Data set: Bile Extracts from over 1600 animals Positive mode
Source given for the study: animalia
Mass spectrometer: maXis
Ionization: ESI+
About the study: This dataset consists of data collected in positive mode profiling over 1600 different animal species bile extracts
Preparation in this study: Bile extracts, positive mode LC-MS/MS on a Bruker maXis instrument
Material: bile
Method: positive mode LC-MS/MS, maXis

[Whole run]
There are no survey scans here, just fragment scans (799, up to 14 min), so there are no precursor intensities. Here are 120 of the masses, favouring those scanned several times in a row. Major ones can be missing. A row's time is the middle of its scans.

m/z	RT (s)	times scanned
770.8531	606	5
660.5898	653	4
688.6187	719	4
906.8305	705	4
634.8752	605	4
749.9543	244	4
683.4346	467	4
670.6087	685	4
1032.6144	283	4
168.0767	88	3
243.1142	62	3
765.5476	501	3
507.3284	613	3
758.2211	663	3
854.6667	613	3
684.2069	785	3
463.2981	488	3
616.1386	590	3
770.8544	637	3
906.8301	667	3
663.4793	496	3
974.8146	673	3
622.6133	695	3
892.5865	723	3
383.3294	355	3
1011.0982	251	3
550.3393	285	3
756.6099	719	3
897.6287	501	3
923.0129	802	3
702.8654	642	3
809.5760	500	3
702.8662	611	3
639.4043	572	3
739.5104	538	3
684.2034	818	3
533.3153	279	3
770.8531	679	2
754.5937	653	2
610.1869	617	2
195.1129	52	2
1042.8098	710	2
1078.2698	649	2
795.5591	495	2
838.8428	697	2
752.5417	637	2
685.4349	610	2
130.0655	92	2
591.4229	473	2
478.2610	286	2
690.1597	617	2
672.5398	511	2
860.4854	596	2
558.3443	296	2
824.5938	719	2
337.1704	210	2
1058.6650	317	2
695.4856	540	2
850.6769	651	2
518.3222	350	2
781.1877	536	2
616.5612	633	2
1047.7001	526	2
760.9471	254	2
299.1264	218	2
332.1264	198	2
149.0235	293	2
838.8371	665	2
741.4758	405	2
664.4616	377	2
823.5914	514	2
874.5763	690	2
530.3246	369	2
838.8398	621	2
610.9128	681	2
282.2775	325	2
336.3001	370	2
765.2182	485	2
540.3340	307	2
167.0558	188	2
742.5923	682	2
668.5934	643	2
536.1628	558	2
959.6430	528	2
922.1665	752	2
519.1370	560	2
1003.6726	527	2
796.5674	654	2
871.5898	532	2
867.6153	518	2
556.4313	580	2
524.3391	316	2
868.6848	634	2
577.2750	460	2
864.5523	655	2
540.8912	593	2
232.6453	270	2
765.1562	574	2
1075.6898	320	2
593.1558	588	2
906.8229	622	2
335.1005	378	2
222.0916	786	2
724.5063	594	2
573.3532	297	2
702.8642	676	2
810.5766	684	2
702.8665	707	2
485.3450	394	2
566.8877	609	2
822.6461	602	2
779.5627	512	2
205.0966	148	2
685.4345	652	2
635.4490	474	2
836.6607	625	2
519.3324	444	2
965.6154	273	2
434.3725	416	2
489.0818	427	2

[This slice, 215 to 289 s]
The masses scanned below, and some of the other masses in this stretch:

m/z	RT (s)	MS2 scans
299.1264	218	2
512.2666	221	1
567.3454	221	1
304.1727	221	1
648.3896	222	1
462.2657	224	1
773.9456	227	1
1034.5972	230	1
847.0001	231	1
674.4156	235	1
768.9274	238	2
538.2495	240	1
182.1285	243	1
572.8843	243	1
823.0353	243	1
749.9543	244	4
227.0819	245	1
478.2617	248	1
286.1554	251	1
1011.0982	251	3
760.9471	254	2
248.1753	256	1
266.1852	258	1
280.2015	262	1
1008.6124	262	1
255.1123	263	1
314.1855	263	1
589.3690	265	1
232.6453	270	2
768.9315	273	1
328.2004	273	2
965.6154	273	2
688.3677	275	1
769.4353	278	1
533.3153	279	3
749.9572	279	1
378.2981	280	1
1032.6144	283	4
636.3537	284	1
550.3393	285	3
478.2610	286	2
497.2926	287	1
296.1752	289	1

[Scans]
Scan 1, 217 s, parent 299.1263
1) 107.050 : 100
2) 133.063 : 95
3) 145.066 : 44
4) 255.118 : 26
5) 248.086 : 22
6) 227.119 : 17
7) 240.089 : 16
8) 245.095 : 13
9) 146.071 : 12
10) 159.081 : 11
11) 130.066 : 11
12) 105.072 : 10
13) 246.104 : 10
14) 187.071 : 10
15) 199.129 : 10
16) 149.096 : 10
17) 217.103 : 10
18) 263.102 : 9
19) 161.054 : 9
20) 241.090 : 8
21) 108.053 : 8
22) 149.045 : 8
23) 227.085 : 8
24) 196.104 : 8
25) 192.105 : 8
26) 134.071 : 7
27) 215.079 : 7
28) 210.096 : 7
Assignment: Ion formula C18H19O4+; adduct and structure open. This scan alone may not settle the call. Much of the strong signal is not assigned to this ion.

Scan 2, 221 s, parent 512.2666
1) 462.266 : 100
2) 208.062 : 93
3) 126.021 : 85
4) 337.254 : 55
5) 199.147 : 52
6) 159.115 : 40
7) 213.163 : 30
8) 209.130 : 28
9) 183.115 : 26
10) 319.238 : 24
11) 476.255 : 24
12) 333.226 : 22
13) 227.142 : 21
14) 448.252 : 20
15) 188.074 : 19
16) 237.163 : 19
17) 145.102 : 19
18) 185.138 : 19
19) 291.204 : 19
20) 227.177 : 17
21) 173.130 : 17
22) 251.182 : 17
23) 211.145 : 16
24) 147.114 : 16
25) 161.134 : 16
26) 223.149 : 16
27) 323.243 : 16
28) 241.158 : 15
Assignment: Ion formula C26H42NO7S+; adduct and structure open. Likely class: Steroids and steroid derivatives.

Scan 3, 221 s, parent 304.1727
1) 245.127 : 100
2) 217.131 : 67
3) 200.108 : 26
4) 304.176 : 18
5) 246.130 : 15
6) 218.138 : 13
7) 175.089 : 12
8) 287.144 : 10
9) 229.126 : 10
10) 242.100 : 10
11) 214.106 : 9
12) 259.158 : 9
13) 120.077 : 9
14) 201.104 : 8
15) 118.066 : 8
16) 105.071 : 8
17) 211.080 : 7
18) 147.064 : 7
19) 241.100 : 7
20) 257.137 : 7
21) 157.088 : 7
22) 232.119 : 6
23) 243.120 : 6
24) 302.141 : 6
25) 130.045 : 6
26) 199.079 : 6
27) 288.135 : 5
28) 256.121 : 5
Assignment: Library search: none. Formula candidates: C14H26NO6+ 0.32. Low-mass fragments fit 118.066 C8H8N+.

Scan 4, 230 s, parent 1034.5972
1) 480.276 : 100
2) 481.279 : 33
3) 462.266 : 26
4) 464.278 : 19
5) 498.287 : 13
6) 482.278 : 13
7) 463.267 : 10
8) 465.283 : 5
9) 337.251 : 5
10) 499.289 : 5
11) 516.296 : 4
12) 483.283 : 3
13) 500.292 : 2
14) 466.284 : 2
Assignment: Tentative composition C46H92N5O16S2+. Another ion of the same compound would help confirm this.

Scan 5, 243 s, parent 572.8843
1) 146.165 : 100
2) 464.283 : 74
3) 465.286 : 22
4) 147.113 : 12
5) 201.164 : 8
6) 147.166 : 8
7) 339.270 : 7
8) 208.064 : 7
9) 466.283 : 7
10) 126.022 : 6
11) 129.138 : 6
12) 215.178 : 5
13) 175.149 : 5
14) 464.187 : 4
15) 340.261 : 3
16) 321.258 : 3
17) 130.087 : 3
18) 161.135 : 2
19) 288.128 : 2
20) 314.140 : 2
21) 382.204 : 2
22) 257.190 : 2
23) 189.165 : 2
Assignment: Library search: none. No confident formula. Low-mass fragments fit 146.165 C7H20N3+, 129.138 C7H17N2+.

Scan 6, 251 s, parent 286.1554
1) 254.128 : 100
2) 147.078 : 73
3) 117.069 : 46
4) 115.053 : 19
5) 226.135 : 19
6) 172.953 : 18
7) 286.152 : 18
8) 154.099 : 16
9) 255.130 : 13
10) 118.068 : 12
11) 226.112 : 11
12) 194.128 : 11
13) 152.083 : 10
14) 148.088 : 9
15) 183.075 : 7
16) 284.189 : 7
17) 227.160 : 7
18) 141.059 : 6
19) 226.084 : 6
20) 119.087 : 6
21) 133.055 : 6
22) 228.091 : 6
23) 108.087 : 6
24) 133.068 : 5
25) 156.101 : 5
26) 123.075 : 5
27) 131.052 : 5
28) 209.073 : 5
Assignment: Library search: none. Formula candidates: C16H20N3O2+ 0.11. Neutral losses: CH4O to 254.128, C2H4O2 to 226.135. Low-mass fragments fit 117.069 C9H9+.

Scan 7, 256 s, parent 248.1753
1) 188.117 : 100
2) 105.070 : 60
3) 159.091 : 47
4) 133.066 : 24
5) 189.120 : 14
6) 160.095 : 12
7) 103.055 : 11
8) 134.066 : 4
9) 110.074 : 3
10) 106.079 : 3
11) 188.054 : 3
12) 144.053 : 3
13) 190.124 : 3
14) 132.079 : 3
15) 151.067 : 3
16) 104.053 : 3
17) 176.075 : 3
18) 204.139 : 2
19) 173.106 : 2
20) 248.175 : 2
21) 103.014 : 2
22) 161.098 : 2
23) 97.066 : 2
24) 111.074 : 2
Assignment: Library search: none. Formula candidates: C14H22N3O+ 0.56. If right, neutral C14H21N3O, [M+H]+. Low-mass fragments fit 105.070 C8H9+, 103.055 C8H7+.

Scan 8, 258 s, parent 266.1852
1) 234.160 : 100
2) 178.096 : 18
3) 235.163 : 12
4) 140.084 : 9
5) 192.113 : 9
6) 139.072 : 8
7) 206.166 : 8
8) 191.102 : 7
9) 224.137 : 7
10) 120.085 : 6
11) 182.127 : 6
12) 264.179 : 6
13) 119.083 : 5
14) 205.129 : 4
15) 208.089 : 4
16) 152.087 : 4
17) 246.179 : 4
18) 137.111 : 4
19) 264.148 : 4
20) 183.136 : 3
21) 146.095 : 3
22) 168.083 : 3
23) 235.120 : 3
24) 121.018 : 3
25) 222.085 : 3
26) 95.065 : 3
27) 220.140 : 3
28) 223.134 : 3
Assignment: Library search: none. Formula candidates: C14H24N3O2+ 0.31. Neutral losses: CH4O to 234.160.

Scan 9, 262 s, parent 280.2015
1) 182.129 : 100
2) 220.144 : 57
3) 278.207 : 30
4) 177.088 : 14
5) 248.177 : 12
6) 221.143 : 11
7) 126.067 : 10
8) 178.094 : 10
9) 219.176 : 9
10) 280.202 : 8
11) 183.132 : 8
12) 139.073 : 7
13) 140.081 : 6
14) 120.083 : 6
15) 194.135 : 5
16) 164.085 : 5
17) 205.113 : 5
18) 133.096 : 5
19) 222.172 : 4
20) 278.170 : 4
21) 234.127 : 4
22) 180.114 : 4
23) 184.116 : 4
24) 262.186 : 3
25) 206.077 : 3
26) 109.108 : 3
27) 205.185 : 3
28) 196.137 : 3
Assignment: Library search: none. Formula candidates: C15H26N3O2+ 0.17. Neutral losses: CH4O to 248.177.

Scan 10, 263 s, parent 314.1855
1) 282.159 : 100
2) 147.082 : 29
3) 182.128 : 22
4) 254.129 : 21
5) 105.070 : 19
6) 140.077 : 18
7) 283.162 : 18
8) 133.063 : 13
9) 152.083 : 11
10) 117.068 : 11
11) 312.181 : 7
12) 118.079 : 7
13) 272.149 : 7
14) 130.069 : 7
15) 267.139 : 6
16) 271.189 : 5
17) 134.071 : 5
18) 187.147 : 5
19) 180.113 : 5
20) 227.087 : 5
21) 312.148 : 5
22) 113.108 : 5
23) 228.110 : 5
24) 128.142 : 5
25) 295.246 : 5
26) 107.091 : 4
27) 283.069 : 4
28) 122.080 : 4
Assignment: Assigned ions: 282.159 C17H20N3O+, 182.128 C9H16N3O+. C18H24N3O2+; most likely C18H23N3O2 as [M+H]+. No structure assigned.

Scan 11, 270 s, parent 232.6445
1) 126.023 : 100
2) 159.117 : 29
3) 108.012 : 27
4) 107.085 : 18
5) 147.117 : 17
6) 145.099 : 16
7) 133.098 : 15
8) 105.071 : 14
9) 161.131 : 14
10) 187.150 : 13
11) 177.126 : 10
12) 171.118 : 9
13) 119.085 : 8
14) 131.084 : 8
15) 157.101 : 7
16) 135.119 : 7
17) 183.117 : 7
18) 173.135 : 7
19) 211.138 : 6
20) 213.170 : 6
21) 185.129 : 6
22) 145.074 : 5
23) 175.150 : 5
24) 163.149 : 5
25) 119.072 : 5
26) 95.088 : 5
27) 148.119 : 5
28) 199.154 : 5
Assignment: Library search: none. No confident formula.

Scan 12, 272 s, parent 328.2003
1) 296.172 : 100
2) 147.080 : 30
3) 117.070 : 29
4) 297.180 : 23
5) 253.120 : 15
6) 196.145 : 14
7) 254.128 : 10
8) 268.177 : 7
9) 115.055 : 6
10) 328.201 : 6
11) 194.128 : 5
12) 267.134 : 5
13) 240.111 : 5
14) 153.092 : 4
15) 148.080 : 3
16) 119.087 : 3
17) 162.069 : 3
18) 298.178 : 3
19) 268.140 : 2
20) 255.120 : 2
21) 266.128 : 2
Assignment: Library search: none. No confident formula. Low-mass fragments fit 117.070 C9H9+, 115.055 C9H7+.

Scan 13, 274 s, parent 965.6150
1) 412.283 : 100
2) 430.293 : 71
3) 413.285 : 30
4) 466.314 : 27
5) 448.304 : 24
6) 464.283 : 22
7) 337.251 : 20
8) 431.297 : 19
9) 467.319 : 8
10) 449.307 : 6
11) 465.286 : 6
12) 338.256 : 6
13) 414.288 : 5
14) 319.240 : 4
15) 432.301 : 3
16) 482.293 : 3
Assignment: Tentative composition C54H93O10S2+. Another ion of the same compound would help confirm this.

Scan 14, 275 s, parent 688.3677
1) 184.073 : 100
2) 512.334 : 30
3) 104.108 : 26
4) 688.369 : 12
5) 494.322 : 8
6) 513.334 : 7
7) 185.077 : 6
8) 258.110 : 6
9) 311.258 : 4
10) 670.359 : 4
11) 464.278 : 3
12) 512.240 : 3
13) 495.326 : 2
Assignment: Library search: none. No confident formula. Neutral losses: C6H8O6 to 512.334. Low-mass fragments fit 104.108 C5H14NO+. Possible markers: 104.108 (choline).

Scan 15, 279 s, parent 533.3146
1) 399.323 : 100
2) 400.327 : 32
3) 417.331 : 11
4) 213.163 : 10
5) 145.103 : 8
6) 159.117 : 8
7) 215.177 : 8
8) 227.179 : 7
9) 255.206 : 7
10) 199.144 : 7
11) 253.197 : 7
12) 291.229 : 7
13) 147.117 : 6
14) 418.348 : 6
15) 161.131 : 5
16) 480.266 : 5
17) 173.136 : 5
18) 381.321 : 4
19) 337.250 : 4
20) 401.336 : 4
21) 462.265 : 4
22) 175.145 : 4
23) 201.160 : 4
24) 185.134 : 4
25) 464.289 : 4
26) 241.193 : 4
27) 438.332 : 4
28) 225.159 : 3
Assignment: Fragment formulas: 253.197 C16H29S+, 227.179 C17H23+, 213.163 C16H21+, 159.117 C12H15+, 147.117 C11H15+, 145.103 C8H17S+. Ion formula C27H49O8S+; adduct and structure open. Much of the strong signal is not assigned to this ion.

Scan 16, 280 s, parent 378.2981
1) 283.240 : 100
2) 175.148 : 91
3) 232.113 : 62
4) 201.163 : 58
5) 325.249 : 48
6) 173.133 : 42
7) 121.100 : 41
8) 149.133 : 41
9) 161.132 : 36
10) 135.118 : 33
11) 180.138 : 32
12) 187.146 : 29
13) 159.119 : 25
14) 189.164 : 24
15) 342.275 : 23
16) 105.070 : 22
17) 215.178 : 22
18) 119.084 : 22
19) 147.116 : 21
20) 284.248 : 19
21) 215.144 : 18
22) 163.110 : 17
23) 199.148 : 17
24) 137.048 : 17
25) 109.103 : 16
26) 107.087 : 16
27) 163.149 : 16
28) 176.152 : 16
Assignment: Ion formula C23H40NO3+; adduct and structure open. This scan alone may not settle the call.

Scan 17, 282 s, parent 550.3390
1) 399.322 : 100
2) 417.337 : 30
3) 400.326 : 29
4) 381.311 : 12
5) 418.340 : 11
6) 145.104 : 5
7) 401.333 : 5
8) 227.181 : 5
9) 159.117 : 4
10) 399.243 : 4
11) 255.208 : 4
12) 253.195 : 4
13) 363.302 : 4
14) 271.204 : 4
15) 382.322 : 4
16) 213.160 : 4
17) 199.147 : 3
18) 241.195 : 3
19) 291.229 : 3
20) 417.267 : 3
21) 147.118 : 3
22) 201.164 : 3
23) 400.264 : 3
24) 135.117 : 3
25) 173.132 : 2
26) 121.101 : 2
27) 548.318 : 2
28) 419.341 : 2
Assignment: Fragments: 417.337 C24H49O3S+, 227.181 C14H27S+, 159.117 C12H15+, 145.104 C8H17S+. C27H52NO8S+; most likely C27H48O8S as [M+NH4]+. No structure assigned.

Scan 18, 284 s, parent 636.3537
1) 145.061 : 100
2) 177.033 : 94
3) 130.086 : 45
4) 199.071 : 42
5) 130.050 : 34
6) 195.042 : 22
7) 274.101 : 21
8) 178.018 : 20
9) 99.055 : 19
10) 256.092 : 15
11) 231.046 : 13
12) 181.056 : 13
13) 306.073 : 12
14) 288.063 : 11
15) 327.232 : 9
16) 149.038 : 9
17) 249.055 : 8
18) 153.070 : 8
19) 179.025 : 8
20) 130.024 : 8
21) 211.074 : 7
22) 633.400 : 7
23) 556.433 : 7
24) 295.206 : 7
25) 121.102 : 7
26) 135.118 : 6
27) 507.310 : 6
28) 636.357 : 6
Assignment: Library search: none. No confident formula. Low-mass fragments fit 135.118 C10H15+, 130.050 C5H8NO3+, 121.102 C9H13+, 99.055 C4H7N2O+.

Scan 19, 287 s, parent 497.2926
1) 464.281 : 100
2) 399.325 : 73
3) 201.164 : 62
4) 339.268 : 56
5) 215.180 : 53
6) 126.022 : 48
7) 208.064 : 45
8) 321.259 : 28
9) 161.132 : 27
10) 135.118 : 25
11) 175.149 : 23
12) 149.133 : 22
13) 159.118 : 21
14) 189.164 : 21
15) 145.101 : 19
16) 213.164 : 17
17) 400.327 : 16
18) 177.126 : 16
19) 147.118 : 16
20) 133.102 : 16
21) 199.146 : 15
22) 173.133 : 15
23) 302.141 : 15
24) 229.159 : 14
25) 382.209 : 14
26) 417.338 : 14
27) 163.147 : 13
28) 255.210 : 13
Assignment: Ion formula C27H45O6S+; adduct and structure open. Likely class: Steroids and steroid derivatives.

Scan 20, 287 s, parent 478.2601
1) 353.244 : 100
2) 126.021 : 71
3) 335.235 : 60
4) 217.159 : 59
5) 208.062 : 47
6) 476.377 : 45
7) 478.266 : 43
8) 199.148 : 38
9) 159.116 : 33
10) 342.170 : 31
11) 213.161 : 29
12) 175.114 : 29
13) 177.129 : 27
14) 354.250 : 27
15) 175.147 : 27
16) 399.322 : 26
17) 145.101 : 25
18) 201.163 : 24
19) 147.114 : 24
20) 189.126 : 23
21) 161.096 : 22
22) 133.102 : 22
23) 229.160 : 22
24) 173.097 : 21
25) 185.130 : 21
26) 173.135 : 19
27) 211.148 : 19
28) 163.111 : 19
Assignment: Peaks explained: 335.235 C24H31O+, 217.159 C15H21O+, 208.062 C7H14NO4S+, 199.148 C15H19+, 159.116 C12H15+, 126.021 C2H8NO3S+. C26H40NO5S+; most likely C26H39NO5S as [M+H]+. No structure assigned. Likely class: Steroids and steroid derivatives.
Ranked candidates:
CC(CCC(=O)NCCS(=O)(=O)O)C1CCC2C3C=CC4=CC(=O)CCC4(C)C3CCC12C as [M+H]+ (in silico): 17%
CC(CCC(=O)NCCS(=O)(=O)O)C1CCC2C3C(O)CC4=CC(=O)CCC4(C)C3CCC12C as [M+H-H2O]+: 6%
other: 77%

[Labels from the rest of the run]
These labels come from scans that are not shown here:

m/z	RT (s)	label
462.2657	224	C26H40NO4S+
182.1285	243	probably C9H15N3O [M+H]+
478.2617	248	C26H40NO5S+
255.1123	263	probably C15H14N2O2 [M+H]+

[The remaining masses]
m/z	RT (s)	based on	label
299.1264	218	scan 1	probably C18H19O4+ (the spectrum may be mixed)
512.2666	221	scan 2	C26H42NO7S+
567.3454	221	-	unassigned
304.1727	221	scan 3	unassigned
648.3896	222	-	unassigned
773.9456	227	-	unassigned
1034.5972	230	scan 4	tentatively C46H92N5O16S2+
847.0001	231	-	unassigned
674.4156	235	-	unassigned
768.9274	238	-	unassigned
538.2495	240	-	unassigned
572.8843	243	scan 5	unassigned
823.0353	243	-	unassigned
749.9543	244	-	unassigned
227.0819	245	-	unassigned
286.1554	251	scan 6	unassigned
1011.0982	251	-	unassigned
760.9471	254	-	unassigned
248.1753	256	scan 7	unassigned
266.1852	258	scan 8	unassigned
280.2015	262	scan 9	unassigned
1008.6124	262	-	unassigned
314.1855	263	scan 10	probably C18H23N3O2 [M+H]+
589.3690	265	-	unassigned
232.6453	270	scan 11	unassigned
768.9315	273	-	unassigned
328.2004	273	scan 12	unassigned
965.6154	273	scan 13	tentatively C54H93O10S2+
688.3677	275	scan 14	unassigned
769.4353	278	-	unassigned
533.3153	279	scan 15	probably C27H49O8S+ (the spectrum may be mixed)
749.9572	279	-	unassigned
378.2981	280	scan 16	probably C23H40NO3+
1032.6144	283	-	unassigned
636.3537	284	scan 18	unassigned
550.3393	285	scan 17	probably C27H48O8S [M+NH4]+
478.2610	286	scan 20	probably C26H39NO5S [M+H]+
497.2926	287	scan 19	C27H45O6S+
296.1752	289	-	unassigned